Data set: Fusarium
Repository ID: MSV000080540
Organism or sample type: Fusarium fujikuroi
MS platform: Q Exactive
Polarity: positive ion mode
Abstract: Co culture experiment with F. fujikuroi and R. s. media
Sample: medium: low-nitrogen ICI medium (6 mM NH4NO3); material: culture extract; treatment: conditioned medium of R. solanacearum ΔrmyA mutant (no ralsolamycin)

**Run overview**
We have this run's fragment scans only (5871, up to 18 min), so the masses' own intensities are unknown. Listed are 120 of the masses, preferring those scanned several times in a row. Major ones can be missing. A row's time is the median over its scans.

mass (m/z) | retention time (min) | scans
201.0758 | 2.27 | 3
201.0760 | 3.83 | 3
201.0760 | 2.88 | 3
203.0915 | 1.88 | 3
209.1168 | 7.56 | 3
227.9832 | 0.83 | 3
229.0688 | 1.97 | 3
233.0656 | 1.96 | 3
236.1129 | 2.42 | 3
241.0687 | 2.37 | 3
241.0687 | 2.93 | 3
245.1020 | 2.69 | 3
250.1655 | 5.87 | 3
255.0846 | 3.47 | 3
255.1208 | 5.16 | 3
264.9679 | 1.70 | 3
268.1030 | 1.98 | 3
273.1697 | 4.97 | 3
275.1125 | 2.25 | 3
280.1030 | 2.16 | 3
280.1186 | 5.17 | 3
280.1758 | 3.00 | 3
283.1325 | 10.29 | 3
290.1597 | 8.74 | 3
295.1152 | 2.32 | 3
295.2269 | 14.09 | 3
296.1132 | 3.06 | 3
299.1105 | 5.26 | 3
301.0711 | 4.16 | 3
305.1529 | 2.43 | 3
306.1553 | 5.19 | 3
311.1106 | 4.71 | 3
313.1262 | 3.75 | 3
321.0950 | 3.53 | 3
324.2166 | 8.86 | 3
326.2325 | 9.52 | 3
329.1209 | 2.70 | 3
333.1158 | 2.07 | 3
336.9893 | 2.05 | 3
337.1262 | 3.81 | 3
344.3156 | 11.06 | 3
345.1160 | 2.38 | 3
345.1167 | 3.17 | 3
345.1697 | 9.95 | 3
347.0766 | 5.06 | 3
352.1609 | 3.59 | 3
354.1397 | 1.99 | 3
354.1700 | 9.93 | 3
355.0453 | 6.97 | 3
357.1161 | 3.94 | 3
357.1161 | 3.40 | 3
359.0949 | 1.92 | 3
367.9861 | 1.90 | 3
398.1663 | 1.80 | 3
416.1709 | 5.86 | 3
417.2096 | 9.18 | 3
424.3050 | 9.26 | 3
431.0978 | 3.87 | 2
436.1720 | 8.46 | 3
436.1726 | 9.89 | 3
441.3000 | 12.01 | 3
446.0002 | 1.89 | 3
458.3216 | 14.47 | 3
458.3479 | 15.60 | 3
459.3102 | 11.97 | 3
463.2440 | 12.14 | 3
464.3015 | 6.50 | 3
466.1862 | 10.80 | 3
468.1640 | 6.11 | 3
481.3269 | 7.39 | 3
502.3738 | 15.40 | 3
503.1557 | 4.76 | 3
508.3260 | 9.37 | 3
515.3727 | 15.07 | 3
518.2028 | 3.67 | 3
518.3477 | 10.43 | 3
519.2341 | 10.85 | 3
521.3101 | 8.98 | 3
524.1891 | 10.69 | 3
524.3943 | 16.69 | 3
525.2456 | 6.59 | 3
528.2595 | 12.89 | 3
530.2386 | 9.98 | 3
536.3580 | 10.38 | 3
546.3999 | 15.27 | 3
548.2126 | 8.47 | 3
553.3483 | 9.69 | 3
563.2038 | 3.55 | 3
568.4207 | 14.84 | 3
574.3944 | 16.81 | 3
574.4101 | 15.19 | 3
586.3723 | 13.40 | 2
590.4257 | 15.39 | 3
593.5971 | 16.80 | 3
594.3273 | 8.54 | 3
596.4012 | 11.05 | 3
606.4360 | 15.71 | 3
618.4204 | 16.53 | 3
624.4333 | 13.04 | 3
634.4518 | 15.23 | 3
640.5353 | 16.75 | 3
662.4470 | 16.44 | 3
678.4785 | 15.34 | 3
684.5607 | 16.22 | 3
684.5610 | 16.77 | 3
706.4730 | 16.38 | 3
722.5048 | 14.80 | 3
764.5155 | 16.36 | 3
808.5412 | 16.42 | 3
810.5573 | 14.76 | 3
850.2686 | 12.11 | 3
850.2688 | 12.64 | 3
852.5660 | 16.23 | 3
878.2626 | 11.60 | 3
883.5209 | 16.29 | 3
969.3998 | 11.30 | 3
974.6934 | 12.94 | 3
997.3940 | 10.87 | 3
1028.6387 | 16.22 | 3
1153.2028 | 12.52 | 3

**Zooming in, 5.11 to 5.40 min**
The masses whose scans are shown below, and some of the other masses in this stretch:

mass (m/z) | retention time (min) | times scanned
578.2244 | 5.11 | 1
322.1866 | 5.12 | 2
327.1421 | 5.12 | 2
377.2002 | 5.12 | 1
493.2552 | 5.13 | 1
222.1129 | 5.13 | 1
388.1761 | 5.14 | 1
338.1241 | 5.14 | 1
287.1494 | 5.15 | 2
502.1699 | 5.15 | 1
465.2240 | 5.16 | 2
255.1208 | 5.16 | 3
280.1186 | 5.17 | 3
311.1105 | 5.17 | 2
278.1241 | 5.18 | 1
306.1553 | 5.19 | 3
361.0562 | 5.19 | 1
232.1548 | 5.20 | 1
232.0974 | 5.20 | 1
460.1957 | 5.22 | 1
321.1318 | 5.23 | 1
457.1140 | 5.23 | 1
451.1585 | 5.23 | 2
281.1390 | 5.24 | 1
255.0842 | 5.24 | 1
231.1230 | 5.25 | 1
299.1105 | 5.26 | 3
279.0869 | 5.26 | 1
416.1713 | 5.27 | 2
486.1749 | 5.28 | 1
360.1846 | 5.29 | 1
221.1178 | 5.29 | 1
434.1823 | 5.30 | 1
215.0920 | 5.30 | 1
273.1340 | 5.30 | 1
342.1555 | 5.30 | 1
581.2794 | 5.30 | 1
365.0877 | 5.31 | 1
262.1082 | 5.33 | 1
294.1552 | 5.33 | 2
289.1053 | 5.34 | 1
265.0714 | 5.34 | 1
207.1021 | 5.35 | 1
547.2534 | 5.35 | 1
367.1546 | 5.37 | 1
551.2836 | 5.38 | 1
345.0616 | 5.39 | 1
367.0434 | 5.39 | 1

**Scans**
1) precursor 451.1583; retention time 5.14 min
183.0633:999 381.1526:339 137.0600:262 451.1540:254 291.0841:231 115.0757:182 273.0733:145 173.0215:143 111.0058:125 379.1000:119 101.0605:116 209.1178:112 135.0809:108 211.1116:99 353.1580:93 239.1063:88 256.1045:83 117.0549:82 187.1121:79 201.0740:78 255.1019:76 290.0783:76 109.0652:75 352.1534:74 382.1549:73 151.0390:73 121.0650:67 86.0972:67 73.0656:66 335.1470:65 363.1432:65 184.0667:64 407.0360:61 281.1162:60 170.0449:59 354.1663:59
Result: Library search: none. No formula scored well. Low-mass fragments fit 135.0809 C9H11O+, 117.0549 C5H9O3+, 115.0757 C6H11O2+, 109.0652 C7H9O+, 101.0605 C5H9O2+, 86.0972 C5H12N+, 73.0656 C4H9O+.

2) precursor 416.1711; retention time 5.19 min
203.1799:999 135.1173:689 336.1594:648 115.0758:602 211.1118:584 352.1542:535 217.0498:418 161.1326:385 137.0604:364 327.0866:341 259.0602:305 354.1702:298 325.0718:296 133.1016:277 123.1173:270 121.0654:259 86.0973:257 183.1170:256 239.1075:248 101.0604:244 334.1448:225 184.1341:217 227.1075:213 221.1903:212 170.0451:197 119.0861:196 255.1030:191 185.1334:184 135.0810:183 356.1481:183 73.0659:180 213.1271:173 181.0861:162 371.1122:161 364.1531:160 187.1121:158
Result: Likely calcium adduct ion: CaC16H30N3O7+. (p = 0.57)

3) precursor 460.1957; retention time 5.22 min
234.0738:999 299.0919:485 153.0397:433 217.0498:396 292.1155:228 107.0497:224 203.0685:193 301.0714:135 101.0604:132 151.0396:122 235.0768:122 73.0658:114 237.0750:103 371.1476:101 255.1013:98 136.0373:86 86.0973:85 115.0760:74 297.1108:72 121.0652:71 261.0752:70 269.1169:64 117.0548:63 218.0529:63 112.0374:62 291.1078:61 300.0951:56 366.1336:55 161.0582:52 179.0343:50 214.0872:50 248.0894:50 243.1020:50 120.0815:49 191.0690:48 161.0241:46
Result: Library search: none. No formula scored well. Low-mass fragments fit 121.0652 C8H9O+, 117.0548 C5H9O3+, 115.0760 C6H11O2+, 107.0497 C7H7O+, 101.0604 C5H9O2+, 86.0973 C5H12N+, 73.0658 C4H9O+.

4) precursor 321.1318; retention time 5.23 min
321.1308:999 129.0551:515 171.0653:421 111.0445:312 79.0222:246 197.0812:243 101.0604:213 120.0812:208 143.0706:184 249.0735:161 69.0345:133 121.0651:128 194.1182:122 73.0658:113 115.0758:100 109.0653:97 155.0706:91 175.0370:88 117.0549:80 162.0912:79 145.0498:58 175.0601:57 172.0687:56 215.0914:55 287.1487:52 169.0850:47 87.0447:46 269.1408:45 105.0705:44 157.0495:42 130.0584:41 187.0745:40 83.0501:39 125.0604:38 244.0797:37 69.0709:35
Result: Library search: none. No formula scored well. Low-mass fragments fit 129.0551 C6H9O3+, 125.0604 C7H9O2+, 121.0651 C8H9O+, 120.0812 C8H10N+, 117.0549 C5H9O3+, 115.0758 C6H11O2+, 111.0445 C6H7O2+, 109.0653 C7H9O+, 105.0705 C8H9+, 101.0604 C5H9O2+, 87.0447 C4H7O2+, 83.0501 C5H7O+, 73.0658 C4H9O+, 69.0709 C5H9+.

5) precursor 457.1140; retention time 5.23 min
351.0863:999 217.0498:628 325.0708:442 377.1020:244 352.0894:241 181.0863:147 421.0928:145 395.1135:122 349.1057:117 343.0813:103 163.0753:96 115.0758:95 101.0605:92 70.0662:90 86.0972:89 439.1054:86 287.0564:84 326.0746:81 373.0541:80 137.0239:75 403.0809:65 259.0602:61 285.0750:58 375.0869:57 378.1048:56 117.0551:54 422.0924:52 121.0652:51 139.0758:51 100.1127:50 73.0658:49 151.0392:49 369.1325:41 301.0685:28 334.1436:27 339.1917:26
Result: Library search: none. Tentative formulas, best first: C15H25N2O12S+, score 0.17. Low-mass fragments fit 121.0652 C8H9O+, 117.0551 C5H9O3+, 115.0758 C6H11O2+, 101.0605 C5H9O2+, 100.1127 C6H14N+, 86.0972 C5H12N+.

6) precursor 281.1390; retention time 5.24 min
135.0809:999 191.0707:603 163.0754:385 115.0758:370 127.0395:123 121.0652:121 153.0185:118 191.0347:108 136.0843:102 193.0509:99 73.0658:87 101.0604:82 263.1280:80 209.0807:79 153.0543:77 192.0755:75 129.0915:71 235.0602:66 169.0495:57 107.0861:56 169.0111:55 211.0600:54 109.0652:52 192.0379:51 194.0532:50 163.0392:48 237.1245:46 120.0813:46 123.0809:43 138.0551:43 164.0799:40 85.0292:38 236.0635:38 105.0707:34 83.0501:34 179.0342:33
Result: C15H21O5+; most likely C15H20O5 as [M+H]+. No structure assigned. (p = 0.76).
Fragment ions: 73.0658: C4H9O+; 101.0604: C5H9O2+; 107.0861: C8H11+; 109.0652: C7H9O+; 115.0758: C6H11O2+; 121.0652: C8H9O+; 123.0809: C8H11O+; 127.0395: C6H7O3+; 129.0915: C7H13O2+; 135.0809: C9H11O+; 153.0185: C7H5O4+; 153.0543: C8H9O3+; 163.0392: C9H7O3+; 163.0754: C10H11O2+; 169.0495: C8H9O4+; 191.0707: C11H11O3+ loss of C4H10O2; 193.0509: C10H9O4+ loss of C5H12O; 209.0807: C11H13O4+ loss of C4H8O; 211.0600: C10H11O5+ loss of C5H10; 263.1280: C15H19O4+ loss of H2O

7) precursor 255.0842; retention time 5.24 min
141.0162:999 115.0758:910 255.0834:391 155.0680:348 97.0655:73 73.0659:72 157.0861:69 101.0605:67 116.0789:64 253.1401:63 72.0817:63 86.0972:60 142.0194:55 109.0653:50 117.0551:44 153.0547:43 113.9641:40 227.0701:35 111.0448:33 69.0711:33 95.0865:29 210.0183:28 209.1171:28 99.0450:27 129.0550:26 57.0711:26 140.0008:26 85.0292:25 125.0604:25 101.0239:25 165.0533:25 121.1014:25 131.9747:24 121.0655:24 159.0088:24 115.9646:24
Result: Best ion formula, uncertain: C10H16NaO6+. (p = 0.61).
Ranked candidates for C10H16O6 [M+Na]+: 6-(3-carboxypropanoyloxy)hexanoic acid, O=C(O)CCCCCOC(=O)CCC(=O)O: 22%; not listed: 78%
Fragment ions: 73.0659: C4H9O+; 97.0655: C6H9O+; 101.0605: C5H9O2+; 109.0653: C7H9O+; 115.0758: C6H11O2+; 117.0551: C5H9O3+; 141.0162: C4H6NaO4+; 153.0547: C8H9O3+; 155.0680: C6H12NaO3+; 157.0861: C8H13O3+ loss of C2H3NaO3; 255.0834: precursor

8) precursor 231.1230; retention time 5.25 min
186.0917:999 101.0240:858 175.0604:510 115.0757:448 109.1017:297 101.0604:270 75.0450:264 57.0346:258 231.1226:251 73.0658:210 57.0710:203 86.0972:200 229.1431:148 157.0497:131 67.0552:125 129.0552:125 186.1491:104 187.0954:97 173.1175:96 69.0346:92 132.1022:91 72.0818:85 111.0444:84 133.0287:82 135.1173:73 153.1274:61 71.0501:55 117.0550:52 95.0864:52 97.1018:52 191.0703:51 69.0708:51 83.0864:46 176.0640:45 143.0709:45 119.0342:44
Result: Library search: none. No formula scored well. Precursor loses C4H8 to 175.0604. Low-mass fragments fit 129.0552 C6H9O3+, 117.0550 C5H9O3+, 115.0757 C6H11O2+, 111.0444 C6H7O2+, 109.1017 C8H13+, 101.0604 C5H9O2+, 101.0240 C4H5O3+, 97.1018 C7H13+, 95.0864 C7H11+, 86.0972 C5H12N+, 75.0450 C3H7O2+, 73.0658 C4H9O+, 72.0818 C4H10N+, 71.0501 C4H7O+, 69.0708 C5H9+, 67.0552 C5H7+.

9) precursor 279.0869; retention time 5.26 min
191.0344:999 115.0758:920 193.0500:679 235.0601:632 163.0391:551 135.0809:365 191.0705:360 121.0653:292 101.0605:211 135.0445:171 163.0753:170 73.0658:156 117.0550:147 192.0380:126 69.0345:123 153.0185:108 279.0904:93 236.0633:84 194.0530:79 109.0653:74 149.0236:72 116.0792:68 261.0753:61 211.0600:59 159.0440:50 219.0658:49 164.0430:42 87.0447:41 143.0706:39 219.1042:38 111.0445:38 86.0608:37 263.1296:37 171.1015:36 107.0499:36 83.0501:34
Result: Precursor ion composition C14H15O6+; no structure assigned.
Fragment ions: 69.0345: C4H5O+; 73.0658: C4H9O+; 87.0447: C4H7O2+; 101.0605: C5H9O2+; 109.0653: C7H9O+; 115.0758: C6H11O2+; 117.0550: C5H9O3+; 121.0653: C8H9O+; 135.0445: C8H7O2+; 135.0809: C9H11O+; 149.0236: C8H5O3+; 153.0185: C7H5O4+; 159.0440: C10H7O2+; 163.0391: C9H7O3+; 163.0753: C10H11O2+; 191.0344: C10H7O4+ loss of C4H8O2; 191.0705: C11H11O3+ loss of C3H4O3; 193.0500: C10H9O4+ loss of C4H6O2; 211.0600: C10H11O5+ loss of C4H4O; 219.0658: C12H11O4+ loss of C2H4O2; 235.0601: C12H11O5+ loss of C2H4O; 279.0904: precursor

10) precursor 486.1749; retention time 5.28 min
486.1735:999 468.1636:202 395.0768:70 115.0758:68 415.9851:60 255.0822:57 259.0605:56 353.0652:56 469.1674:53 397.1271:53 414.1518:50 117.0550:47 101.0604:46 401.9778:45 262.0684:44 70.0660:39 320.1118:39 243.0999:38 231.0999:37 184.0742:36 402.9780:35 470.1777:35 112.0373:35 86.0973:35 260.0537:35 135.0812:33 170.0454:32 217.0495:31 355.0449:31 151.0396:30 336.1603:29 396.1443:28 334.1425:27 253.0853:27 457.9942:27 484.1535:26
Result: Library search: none. No formula scored well. Low-mass fragments fit 135.0812 C9H11O+, 117.0550 C5H9O3+, 115.0758 C6H11O2+, 101.0604 C5H9O2+, 86.0973 C5H12N+, 70.0660 C4H8N+.

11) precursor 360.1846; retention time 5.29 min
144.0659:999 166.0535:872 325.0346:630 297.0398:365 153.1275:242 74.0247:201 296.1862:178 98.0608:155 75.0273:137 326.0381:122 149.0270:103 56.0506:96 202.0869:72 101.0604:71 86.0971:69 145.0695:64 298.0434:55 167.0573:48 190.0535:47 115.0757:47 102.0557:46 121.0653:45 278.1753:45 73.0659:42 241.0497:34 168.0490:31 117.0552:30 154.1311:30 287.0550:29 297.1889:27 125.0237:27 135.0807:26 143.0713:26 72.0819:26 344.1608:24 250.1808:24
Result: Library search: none. No formula scored well. Low-mass fragments fit 144.0659 C6H10NO3+, 101.0604 C5H9O2+, 98.0608 C5H8NO+, 86.0971 C5H12N+, 74.0247 C2H4NO2+.

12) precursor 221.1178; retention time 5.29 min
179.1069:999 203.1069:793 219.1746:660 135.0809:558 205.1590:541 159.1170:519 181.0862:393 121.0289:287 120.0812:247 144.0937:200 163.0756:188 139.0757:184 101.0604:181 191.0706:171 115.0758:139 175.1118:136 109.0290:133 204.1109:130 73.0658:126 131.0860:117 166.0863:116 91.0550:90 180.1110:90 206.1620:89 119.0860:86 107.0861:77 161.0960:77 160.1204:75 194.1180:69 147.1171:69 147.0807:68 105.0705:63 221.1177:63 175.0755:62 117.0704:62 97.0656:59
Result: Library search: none. No formula scored well. Precursor loses C2H2O to 179.1069. Low-mass fragments fit 159.1170 C12H15+, 147.1171 C11H15+, 135.0809 C9H11O+, 131.0860 C10H11+, 119.0860 C9H11+, 117.0704 C9H9+, 115.0758 C6H11O2+, 109.0290 C6H5O2+, 107.0861 C8H11+, 105.0705 C8H9+, 101.0604 C5H9O2+, 97.0656 C6H9O+, 91.0550 C7H7+, 73.0658 C4H9O+.

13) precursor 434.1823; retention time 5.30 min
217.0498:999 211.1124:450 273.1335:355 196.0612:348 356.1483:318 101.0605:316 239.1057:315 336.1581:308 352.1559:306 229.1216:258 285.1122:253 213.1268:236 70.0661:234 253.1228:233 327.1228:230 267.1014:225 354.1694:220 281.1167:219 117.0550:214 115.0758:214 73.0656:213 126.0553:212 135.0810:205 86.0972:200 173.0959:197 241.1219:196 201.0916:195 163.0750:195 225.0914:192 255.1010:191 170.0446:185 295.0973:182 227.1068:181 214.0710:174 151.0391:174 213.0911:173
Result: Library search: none. No formula scored well. Low-mass fragments fit 135.0810 C9H11O+, 126.0553 C6H8NO2+, 117.0550 C5H9O3+, 115.0758 C6H11O2+, 101.0605 C5H9O2+, 86.0972 C5H12N+, 73.0656 C4H9O+, 70.0661 C4H8N+.

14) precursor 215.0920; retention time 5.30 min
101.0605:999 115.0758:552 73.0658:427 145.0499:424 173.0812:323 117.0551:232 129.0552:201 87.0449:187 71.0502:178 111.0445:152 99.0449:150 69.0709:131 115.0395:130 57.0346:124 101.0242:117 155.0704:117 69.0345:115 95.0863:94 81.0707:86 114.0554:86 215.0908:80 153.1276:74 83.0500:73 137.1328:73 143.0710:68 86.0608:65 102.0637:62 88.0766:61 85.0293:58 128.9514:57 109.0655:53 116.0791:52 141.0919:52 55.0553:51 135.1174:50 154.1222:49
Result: Best ion formula, uncertain: C10H15O5+. (p = 0.83).
Fragment ions: 55.0553: C4H7+; 57.0346: C3H5O+; 69.0345: C4H5O+; 69.0709: C5H9+; 71.0502: C4H7O+; 73.0658: C4H9O+; 81.0707: C6H9+; 83.0500: C5H7O+; 85.0293: C4H5O2+; 87.0449: C4H7O2+; 95.0863: C7H11+; 99.0449: C5H7O2+; 101.0242: C4H5O3+; 101.0605: C5H9O2+; 109.0655: C7H9O+; 111.0445: C6H7O2+; 115.0395: C5H7O3+; 115.0758: C6H11O2+; 117.0551: C5H9O3+ loss of C5H6O2; 129.0552: C6H9O3+ loss of C4H6O2; 141.0919: C8H13O2+ loss of C2H2O3; 143.0710: C7H11O3+ loss of C3H4O2; 145.0499: C6H9O4+ loss of C4H6O; 155.0704: C8H11O3+ loss of C2H4O2; 173.0812: C8H13O4+ loss of C2H2O; 215.0908: precursor

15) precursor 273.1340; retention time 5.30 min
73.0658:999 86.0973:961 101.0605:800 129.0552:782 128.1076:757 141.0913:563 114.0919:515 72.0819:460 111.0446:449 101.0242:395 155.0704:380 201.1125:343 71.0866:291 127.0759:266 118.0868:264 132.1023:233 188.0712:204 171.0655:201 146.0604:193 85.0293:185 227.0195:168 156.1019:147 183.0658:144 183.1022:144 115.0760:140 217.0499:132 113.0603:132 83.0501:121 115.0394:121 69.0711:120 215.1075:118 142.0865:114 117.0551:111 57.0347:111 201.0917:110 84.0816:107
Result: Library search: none. No formula scored well. Precursor loses C5H8O4 to 141.0913, C6H10O4 to 127.0759. Low-mass fragments fit 132.1023 C6H14NO2+, 129.0552 C6H9O3+, 128.1076 C7H14NO+, 127.0759 C7H11O2+, 118.0868 C5H12NO2+, 117.0551 C5H9O3+, 115.0760 C6H11O2+, 115.0394 C5H7O3+, 114.0919 C6H12NO+, 113.0603 C6H9O2+, 111.0446 C6H7O2+, 101.0605 C5H9O2+, 101.0242 C4H5O3+, 86.0973 C5H12N+, 85.0293 C4H5O2+, 84.0816 C5H10N+, 83.0501 C5H7O+.

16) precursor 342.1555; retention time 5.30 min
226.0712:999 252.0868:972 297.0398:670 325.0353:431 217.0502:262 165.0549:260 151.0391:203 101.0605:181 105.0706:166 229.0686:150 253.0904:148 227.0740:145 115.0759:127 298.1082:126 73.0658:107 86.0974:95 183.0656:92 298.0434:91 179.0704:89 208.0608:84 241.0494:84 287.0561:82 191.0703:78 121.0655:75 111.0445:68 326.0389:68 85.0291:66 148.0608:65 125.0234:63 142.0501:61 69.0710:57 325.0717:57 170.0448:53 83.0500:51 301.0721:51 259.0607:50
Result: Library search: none. No formula scored well. Low-mass fragments fit 142.0501 C6H8NO3+, 121.0655 C8H9O+, 115.0759 C6H11O2+, 111.0445 C6H7O2+, 105.0706 C8H9+, 101.0605 C5H9O2+, 86.0974 C5H12N+, 85.0291 C4H5O2+, 83.0500 C5H7O+.

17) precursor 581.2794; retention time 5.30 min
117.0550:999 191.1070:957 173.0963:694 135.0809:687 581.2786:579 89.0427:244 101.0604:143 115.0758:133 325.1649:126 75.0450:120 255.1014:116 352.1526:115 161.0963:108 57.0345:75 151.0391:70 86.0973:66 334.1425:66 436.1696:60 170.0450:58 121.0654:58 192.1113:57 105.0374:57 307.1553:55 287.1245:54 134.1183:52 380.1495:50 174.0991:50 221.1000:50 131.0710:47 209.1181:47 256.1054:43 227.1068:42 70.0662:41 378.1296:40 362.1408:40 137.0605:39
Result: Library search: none. No formula scored well. Low-mass fragments fit 135.0809 C9H11O+, 134.1183 C6H16NO2+, 121.0654 C8H9O+, 117.0550 C5H9O3+, 115.0758 C6H11O2+, 101.0604 C5H9O2+, 86.0973 C5H12N+, 75.0450 C3H7O2+.

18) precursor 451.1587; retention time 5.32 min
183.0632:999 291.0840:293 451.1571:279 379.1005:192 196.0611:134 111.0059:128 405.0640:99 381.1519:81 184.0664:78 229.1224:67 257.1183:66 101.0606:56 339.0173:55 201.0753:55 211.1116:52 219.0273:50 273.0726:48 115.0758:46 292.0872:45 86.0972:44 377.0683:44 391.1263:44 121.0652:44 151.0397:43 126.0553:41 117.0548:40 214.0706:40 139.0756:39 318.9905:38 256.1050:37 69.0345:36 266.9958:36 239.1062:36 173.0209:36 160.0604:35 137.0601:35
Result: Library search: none. Tentative formulas, best first: C21H22F3N4O4+, score 0.11. Low-mass fragments fit 101.0606 C5H9O2+.

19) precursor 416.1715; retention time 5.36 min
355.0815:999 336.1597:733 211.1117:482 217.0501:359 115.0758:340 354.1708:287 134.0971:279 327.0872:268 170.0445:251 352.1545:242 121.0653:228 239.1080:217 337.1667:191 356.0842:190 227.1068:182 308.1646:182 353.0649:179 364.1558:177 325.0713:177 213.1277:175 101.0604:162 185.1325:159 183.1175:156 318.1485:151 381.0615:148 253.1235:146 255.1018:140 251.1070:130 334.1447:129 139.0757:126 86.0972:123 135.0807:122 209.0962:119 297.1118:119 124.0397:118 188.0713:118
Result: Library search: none. Tentative formulas, best first: C22H26NO7+, score 0.14. Low-mass fragments fit 134.0971 C9H12N+, 124.0397 C6H6NO2+, 121.0653 C8H9O+, 115.0758 C6H11O2+, 101.0604 C5H9O2+, 86.0972 C5H12N+.

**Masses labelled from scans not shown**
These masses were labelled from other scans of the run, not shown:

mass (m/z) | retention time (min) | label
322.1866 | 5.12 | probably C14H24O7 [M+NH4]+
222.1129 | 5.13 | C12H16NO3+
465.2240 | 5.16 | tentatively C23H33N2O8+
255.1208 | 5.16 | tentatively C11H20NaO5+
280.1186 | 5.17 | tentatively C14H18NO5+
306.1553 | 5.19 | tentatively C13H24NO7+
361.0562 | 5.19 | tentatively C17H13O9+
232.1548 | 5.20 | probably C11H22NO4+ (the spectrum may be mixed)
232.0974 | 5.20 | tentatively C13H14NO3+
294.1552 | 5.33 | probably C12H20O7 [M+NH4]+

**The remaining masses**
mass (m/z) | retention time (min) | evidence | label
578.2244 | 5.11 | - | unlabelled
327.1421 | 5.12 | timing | probably [M+Na]+ of the molecule that gives 322.1866 (C14H24O7)
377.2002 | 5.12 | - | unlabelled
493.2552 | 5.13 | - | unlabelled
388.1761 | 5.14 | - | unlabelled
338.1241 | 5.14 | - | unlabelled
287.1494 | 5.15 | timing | probably [M+H-H2O]+ of the molecule that gives 322.1866 (C14H24O7)
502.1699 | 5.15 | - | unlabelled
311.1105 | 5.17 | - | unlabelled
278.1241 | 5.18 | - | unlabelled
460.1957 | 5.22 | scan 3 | unlabelled
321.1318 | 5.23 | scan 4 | unlabelled
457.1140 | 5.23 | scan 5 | unlabelled
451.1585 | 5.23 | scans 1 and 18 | unlabelled
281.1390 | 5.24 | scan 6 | probably C15H20O5 [M+H]+
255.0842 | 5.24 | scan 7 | tentatively C10H16NaO6+
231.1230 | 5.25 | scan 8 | unlabelled
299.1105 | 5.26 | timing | probably [M+Na]+ of the molecule that gives 294.1552 (C12H20O7)
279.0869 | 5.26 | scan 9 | C14H15O6+
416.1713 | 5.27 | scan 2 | probably a calcium adduct ion
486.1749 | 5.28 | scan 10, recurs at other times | unlabelled (perhaps background, or a peak's tail)
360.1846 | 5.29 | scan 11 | unlabelled
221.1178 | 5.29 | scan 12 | unlabelled
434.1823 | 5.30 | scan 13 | unlabelled
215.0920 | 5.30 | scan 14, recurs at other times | tentatively C10H15O5+ (perhaps background, or a peak's tail)
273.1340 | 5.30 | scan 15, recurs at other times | unlabelled (perhaps background, or a peak's tail)
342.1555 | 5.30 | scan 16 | unlabelled
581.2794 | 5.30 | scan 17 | unlabelled
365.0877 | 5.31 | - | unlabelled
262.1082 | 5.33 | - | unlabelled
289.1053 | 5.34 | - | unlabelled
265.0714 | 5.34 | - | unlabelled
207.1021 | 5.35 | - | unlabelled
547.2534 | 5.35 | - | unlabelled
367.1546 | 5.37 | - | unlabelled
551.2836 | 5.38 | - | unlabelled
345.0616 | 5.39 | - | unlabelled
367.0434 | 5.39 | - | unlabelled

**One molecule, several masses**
- At 5.12 min, 3 masses probably come from one molecule, C14H24O7: 322.1866 [M+NH4]+, 327.1421 [M+Na]+ and 287.1494 [M+H-H2O]+.
- At 5.33 min, 2 masses probably come from one molecule, C12H20O7: 294.1552 [M+NH4]+ and 299.1105 [M+Na]+.